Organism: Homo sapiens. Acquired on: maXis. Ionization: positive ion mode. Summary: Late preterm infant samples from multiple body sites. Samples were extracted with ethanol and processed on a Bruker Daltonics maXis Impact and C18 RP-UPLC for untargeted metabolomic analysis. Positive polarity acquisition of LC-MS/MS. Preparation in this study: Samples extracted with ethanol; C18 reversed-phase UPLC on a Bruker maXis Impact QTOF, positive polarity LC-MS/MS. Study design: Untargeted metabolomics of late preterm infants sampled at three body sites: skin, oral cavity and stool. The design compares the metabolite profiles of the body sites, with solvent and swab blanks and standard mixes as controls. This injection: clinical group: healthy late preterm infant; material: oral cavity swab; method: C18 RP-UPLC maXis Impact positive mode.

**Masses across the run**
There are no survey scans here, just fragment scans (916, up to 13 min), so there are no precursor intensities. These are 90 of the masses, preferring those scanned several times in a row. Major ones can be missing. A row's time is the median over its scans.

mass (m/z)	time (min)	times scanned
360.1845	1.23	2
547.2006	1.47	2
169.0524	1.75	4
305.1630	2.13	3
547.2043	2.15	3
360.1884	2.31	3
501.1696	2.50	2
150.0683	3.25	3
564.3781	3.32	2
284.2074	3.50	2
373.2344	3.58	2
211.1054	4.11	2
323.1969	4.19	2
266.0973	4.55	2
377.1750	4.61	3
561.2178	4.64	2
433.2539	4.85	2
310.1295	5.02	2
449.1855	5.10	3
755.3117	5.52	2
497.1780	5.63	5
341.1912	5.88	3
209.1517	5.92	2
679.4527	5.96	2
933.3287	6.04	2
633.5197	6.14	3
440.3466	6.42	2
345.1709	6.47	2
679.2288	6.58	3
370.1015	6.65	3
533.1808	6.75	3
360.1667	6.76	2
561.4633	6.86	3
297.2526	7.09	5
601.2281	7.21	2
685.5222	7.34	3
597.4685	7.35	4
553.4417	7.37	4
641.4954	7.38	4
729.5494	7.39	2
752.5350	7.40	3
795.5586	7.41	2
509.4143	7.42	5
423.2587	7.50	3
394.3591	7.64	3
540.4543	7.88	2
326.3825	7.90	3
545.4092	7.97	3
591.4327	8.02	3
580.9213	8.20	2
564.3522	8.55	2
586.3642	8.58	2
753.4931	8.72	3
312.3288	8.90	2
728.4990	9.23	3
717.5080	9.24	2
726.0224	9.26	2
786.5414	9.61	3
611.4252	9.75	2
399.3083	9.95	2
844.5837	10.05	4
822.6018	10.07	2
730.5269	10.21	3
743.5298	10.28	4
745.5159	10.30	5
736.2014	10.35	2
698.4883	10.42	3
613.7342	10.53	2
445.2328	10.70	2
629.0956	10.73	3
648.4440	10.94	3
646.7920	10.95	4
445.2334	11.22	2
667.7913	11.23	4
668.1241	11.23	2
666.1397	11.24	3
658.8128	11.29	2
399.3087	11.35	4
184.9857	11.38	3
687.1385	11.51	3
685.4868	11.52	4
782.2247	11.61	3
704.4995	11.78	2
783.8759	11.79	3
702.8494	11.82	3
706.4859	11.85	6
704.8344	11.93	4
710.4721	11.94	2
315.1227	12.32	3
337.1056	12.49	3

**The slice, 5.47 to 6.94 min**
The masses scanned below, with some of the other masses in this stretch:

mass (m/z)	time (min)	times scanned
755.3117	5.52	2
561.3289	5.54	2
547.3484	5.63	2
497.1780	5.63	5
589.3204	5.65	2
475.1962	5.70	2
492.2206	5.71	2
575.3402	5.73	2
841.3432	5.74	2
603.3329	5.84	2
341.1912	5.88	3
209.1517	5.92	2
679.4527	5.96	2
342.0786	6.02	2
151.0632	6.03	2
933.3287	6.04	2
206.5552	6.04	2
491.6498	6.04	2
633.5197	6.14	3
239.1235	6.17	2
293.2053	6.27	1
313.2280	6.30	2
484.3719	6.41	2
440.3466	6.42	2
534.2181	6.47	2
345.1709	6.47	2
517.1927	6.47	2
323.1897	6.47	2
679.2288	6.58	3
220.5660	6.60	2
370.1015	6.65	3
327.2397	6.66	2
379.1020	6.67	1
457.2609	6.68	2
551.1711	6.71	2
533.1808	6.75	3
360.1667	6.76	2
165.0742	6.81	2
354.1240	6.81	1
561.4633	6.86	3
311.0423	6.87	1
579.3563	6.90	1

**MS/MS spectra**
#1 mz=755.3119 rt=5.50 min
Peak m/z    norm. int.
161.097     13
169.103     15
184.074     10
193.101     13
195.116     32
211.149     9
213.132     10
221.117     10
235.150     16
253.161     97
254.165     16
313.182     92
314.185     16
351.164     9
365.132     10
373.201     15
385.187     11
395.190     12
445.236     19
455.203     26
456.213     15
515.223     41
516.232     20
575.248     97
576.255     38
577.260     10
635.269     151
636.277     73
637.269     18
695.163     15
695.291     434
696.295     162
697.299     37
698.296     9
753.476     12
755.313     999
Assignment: Ion formula probably C34H52NaO17+. Estimated probability 0.67.
Peak assignments:
  253.161: C18H21O+
  313.182: C20H25O3+
  455.203: C24H32NaO7+
  515.223: C26H36NaO9+
  575.248: C28H40NaO11+
  755.313: C34H52NaO17+ precursor

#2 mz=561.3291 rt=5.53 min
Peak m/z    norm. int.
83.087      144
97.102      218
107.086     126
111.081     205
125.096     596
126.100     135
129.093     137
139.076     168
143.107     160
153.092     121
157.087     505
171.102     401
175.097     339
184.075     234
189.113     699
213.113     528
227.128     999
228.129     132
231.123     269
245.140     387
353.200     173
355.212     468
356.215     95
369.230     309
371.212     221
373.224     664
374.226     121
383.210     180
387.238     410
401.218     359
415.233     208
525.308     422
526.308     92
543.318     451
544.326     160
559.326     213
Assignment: Ion formula probably C28H49O11+.
Peak assignments:
  83.087: C6H11+
  97.102: C7H13+
  107.086: C8H11+
  111.081: C7H11O+
  125.096: C8H13O+
  129.093: C7H13O2+
  139.076: C8H11O2+
  143.107: C8H15O2+
  153.092: C9H13O2+
  157.087: C8H13O3+
  171.102: C9H15O3+
  175.097: C8H15O4+
  189.113: C9H17O4+
  213.113: C11H17O4+
  227.128: C12H19O4+
  231.123: C11H19O5+
  245.140: C12H21O5+
  353.200: C19H29O6+
  355.212: C19H31O6+
  369.230: C20H33O6+
  373.224: C19H33O7+
  383.210: C20H31O7+
  387.238: C20H35O7+
  401.218: C20H33O8+
  415.233: C21H35O8+
  525.308: C28H45O9+ (2 H2O lost)
  543.318: C28H47O10+ (H2O lost)

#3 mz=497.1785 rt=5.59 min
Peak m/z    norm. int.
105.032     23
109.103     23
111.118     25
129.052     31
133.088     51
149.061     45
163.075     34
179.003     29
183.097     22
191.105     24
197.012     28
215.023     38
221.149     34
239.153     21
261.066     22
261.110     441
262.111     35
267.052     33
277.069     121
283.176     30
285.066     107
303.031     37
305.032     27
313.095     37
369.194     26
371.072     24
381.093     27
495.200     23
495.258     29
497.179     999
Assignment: C25H30NaO9+; most likely C25H30O9 as [M+Na]+. No structure assigned. Estimated probability 0.87. Likely class: Benzene and substituted derivatives. This scan alone may not settle the call.
Peak assignments:
  109.103: C8H13+
  111.118: C8H15+
  129.052: C4H10NaO3+
  133.088: C6H13O3+
  149.061: C9H9O2+
  163.075: C10H11O2+
  191.105: C10H16NaO2+
  221.149: C12H22NaO2+
  267.052: C12H11O7+
  305.032: C14H9O8+
  313.095: C14H17O8+
  371.072: C17H16NaO8+
  381.093: C19H18NaO7+
  497.179: C25H30NaO9+ precursor

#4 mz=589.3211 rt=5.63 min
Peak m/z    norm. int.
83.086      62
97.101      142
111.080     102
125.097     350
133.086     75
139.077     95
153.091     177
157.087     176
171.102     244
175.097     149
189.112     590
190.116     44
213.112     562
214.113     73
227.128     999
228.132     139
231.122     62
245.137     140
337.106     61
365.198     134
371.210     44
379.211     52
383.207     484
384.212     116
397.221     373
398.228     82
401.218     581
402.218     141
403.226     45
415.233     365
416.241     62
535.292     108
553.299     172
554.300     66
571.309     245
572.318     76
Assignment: Ion formula probably C29H49O12+.
Peak assignments:
  83.086: C6H11+
  97.101: C7H13+
  111.080: C7H11O+
  125.097: C8H13O+
  133.086: C6H13O3+
  139.077: C8H11O2+
  153.091: C9H13O2+
  157.087: C8H13O3+
  171.102: C9H15O3+
  175.097: C8H15O4+
  189.112: C9H17O4+
  213.112: C11H17O4+
  227.128: C12H19O4+
  231.122: C11H19O5+
  245.137: C12H21O5+
  365.198: C20H29O6+
  371.210: C19H31O7+
  379.211: C21H31O6+
  383.207: C20H31O7+
  397.221: C21H33O7+
  401.218: C20H33O8+
  415.233: C21H35O8+
  535.292: C29H43O9+ (3 H2O lost)
  553.299: C29H45O10+ (2 H2O lost)
  571.309: C29H47O11+ (H2O lost)

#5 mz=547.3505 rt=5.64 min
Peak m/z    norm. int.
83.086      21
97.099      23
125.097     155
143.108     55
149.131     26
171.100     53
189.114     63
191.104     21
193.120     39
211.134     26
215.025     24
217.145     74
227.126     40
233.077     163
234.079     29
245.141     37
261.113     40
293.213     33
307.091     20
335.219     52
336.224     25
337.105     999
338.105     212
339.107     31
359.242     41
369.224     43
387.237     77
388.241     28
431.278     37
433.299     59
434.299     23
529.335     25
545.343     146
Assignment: Ion formula probably C28H51O10+. This scan alone may not settle the call. Much of the strong signal is not assigned to this ion.

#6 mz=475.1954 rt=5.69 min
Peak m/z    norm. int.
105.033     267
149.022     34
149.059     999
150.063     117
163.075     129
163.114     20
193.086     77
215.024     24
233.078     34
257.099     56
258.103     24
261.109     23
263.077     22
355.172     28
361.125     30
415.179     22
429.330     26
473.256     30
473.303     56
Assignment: Elutes with scan 3, and the two masses fit one molecule, C25H30O9, as [M+Na]+ there and [M+H]+ here. That would make the ion C25H31O9+.
Peak assignments:
  105.033: C7H5O+
  149.059: C9H9O2+
  163.075: C10H11O2+
  193.086: C11H13O3+
  257.099: C19H13O+

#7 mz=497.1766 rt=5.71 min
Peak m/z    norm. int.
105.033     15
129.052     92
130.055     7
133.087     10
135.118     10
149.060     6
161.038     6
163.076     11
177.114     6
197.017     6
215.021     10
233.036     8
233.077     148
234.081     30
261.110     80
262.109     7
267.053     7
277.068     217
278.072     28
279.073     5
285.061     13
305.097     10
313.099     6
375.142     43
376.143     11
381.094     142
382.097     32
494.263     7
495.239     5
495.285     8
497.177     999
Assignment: C25H30NaO9+; most likely C25H30O9 as [M+Na]+. No structure assigned. Estimated probability 0.89. Likely class: Benzene and substituted derivatives.
Peak assignments:
  129.052: C4H10NaO3+
  133.087: C6H13O3+
  135.118: C10H15+
  163.076: C10H11O2+
  215.021: C8H7O7+
  233.077: C11H14NaO4+
  277.068: C12H14NaO6+
  305.097: C14H18NaO6+
  381.094: C19H18NaO7+
  497.177: C25H30NaO9+ precursor

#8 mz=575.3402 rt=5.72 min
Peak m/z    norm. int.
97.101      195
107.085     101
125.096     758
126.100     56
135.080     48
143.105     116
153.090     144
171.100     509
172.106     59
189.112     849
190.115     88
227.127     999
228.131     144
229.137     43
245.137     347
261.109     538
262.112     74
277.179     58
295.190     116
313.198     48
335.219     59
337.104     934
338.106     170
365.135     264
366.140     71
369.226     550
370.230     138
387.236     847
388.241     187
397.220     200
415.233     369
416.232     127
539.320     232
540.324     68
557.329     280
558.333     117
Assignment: Ion formula probably C29H51O11+.
Peak assignments:
  97.101: C7H13+
  107.085: C8H11+
  125.096: C8H13O+
  135.080: C9H11O+
  143.105: C8H15O2+
  153.090: C9H13O2+
  171.100: C9H15O3+
  189.112: C9H17O4+
  227.127: C12H19O4+
  245.137: C12H21O5+
  277.179: C17H25O3+
  295.190: C17H27O4+
  335.219: C20H31O4+
  369.226: C20H33O6+
  387.236: C20H35O7+
  397.220: C21H33O7+
  415.233: C21H35O8+
  539.320: C29H47O9+ (2 H2O lost)
  557.329: C29H49O10+ (H2O lost)

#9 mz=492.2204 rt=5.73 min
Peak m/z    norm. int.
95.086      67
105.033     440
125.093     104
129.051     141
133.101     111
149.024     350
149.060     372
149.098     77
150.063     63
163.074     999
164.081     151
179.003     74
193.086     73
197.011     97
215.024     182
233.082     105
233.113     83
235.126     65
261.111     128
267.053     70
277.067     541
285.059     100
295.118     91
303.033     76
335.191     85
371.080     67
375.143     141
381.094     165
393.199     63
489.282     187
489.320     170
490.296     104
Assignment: Appears at about the same time as scan 3, and the two masses fit one molecule, C25H30O9, as [M+Na]+ there and [M+NH4]+ here. That would make the ion C25H34NO9+.
Peak assignments:
  95.086: C7H11+
  105.033: C7H5O+
  133.101: C10H13+
  149.024: C8H5O3+
  149.060: C9H9O2+
  149.098: C10H13O+
  163.074: C10H11O2+
  193.086: C11H13O3+
  233.082: C13H13O4+
  261.111: C15H17O4+
  285.059: C12H13O8+
  295.118: C15H19O6+
  375.143: C20H23O7+

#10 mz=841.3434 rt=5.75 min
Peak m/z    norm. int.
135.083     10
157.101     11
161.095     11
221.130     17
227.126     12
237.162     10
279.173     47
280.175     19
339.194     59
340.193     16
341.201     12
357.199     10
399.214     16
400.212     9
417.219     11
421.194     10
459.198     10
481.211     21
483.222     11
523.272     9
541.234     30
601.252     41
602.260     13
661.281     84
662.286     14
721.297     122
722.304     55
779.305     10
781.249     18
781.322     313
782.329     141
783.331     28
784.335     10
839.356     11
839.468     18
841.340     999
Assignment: Mass differences fit C2H4O2 to 781.322, C6H12O6 to 661.281.

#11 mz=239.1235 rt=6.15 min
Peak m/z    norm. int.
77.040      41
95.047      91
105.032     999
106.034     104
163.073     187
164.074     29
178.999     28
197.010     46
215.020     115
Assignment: Tentative formulas, best first: C8H19N2O6+ 0.30.

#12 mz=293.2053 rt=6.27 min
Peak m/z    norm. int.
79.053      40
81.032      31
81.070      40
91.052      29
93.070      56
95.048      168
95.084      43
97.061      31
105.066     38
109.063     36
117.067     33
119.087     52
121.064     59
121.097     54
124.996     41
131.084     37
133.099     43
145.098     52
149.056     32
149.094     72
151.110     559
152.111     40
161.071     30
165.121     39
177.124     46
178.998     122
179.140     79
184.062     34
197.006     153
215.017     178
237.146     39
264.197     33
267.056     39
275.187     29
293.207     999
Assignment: Ion formula probably C16H30NaO3+. This scan alone may not settle the call. Estimated probability 0.67.
Peak assignments:
  81.032: C3H6NaO+
  81.070: C6H9+
  93.070: C7H9+
  97.061: C4H10NaO+
  109.063: C5H10NaO+
  119.087: C9H11+
  149.056: C7H10NaO2+
  149.094: C8H14NaO+
  177.124: C10H18NaO+
  179.140: C10H20NaO+
  237.146: C12H22NaO3+ (C4H8 lost)
  293.207: C16H30NaO3+ precursor

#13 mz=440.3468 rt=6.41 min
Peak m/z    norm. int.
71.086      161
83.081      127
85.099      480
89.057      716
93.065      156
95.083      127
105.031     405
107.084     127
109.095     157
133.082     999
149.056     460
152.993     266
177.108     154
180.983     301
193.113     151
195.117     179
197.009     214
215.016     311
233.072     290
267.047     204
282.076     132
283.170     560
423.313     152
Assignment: Low-mass fragments fit 85.099 C6H13+, 71.086 C5H11+.

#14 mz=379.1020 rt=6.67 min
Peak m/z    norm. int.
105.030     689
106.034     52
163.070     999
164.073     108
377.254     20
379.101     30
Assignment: Tentative formulas, best first: C18H18F2N2O3P+ 0.21.

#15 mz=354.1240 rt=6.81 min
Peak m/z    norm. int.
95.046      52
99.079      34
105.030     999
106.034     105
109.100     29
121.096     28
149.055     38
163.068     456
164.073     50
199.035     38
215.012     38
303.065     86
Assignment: No confident match or formula.

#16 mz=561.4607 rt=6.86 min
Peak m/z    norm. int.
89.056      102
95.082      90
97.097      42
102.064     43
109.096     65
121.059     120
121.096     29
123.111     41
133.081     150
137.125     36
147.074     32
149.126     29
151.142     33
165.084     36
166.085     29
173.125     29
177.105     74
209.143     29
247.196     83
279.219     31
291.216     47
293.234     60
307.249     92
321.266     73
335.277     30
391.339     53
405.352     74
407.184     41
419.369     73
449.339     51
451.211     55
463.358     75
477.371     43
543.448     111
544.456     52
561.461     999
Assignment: Mass differences fit H2O to 543.448. Low-mass fragments fit 121.096 C4H13N2O2+.

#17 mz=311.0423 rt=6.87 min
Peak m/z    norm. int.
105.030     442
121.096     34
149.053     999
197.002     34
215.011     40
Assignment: Tentative formulas, best first: C12H12N2O6P+ 0.48.

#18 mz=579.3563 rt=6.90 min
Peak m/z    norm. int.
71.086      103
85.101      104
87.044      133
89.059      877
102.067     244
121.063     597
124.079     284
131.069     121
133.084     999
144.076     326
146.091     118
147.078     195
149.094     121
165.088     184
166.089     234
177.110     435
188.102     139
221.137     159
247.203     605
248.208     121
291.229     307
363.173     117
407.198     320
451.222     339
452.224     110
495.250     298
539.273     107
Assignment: Low-mass fragments fit 89.059 C4H9O2+, 87.044 C4H7O2+, 85.101 C6H13+, 71.086 C5H11+. Possible markers: 89.059 (polyethylene glycol unit).

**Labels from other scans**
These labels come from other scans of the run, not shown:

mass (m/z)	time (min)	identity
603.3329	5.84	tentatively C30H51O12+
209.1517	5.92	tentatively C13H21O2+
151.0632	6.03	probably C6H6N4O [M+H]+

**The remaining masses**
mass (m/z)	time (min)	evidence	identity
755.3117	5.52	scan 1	tentatively C34H52NaO17+
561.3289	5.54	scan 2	tentatively C28H49O11+
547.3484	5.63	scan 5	tentatively C28H51O10+ (the spectrum may be mixed)
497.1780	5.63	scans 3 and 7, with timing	probably [M+Na]+ of the molecule that gives 475.1962 (C25H30O9)
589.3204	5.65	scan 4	tentatively C29H49O12+
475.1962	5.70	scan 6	probably C25H30O9 [M+H]+
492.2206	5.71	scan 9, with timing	probably [M+NH4]+ of the molecule that gives 475.1962 (C25H30O9)
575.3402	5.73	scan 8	tentatively C29H51O11+
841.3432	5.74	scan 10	unknown
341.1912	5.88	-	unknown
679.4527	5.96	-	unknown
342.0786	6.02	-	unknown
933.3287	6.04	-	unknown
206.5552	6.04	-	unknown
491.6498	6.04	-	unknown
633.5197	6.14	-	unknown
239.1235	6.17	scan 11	unknown
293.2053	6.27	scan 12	tentatively C16H30NaO3+
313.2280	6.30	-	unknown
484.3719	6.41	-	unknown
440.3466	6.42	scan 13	unknown
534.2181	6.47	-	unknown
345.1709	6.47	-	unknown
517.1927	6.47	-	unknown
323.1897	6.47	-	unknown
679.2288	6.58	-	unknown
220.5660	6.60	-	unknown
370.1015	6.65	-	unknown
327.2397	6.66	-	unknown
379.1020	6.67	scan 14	unknown
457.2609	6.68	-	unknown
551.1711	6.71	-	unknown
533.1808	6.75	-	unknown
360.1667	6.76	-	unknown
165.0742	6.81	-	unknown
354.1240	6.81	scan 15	unknown
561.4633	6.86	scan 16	unknown
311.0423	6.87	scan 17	unknown
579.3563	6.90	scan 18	unknown

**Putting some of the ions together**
- At 5.70 min, 3 masses probably come from one molecule, C25H30O9: 475.1962 [M+H]+, 497.1780 [M+Na]+ and 492.2206 [M+NH4]+.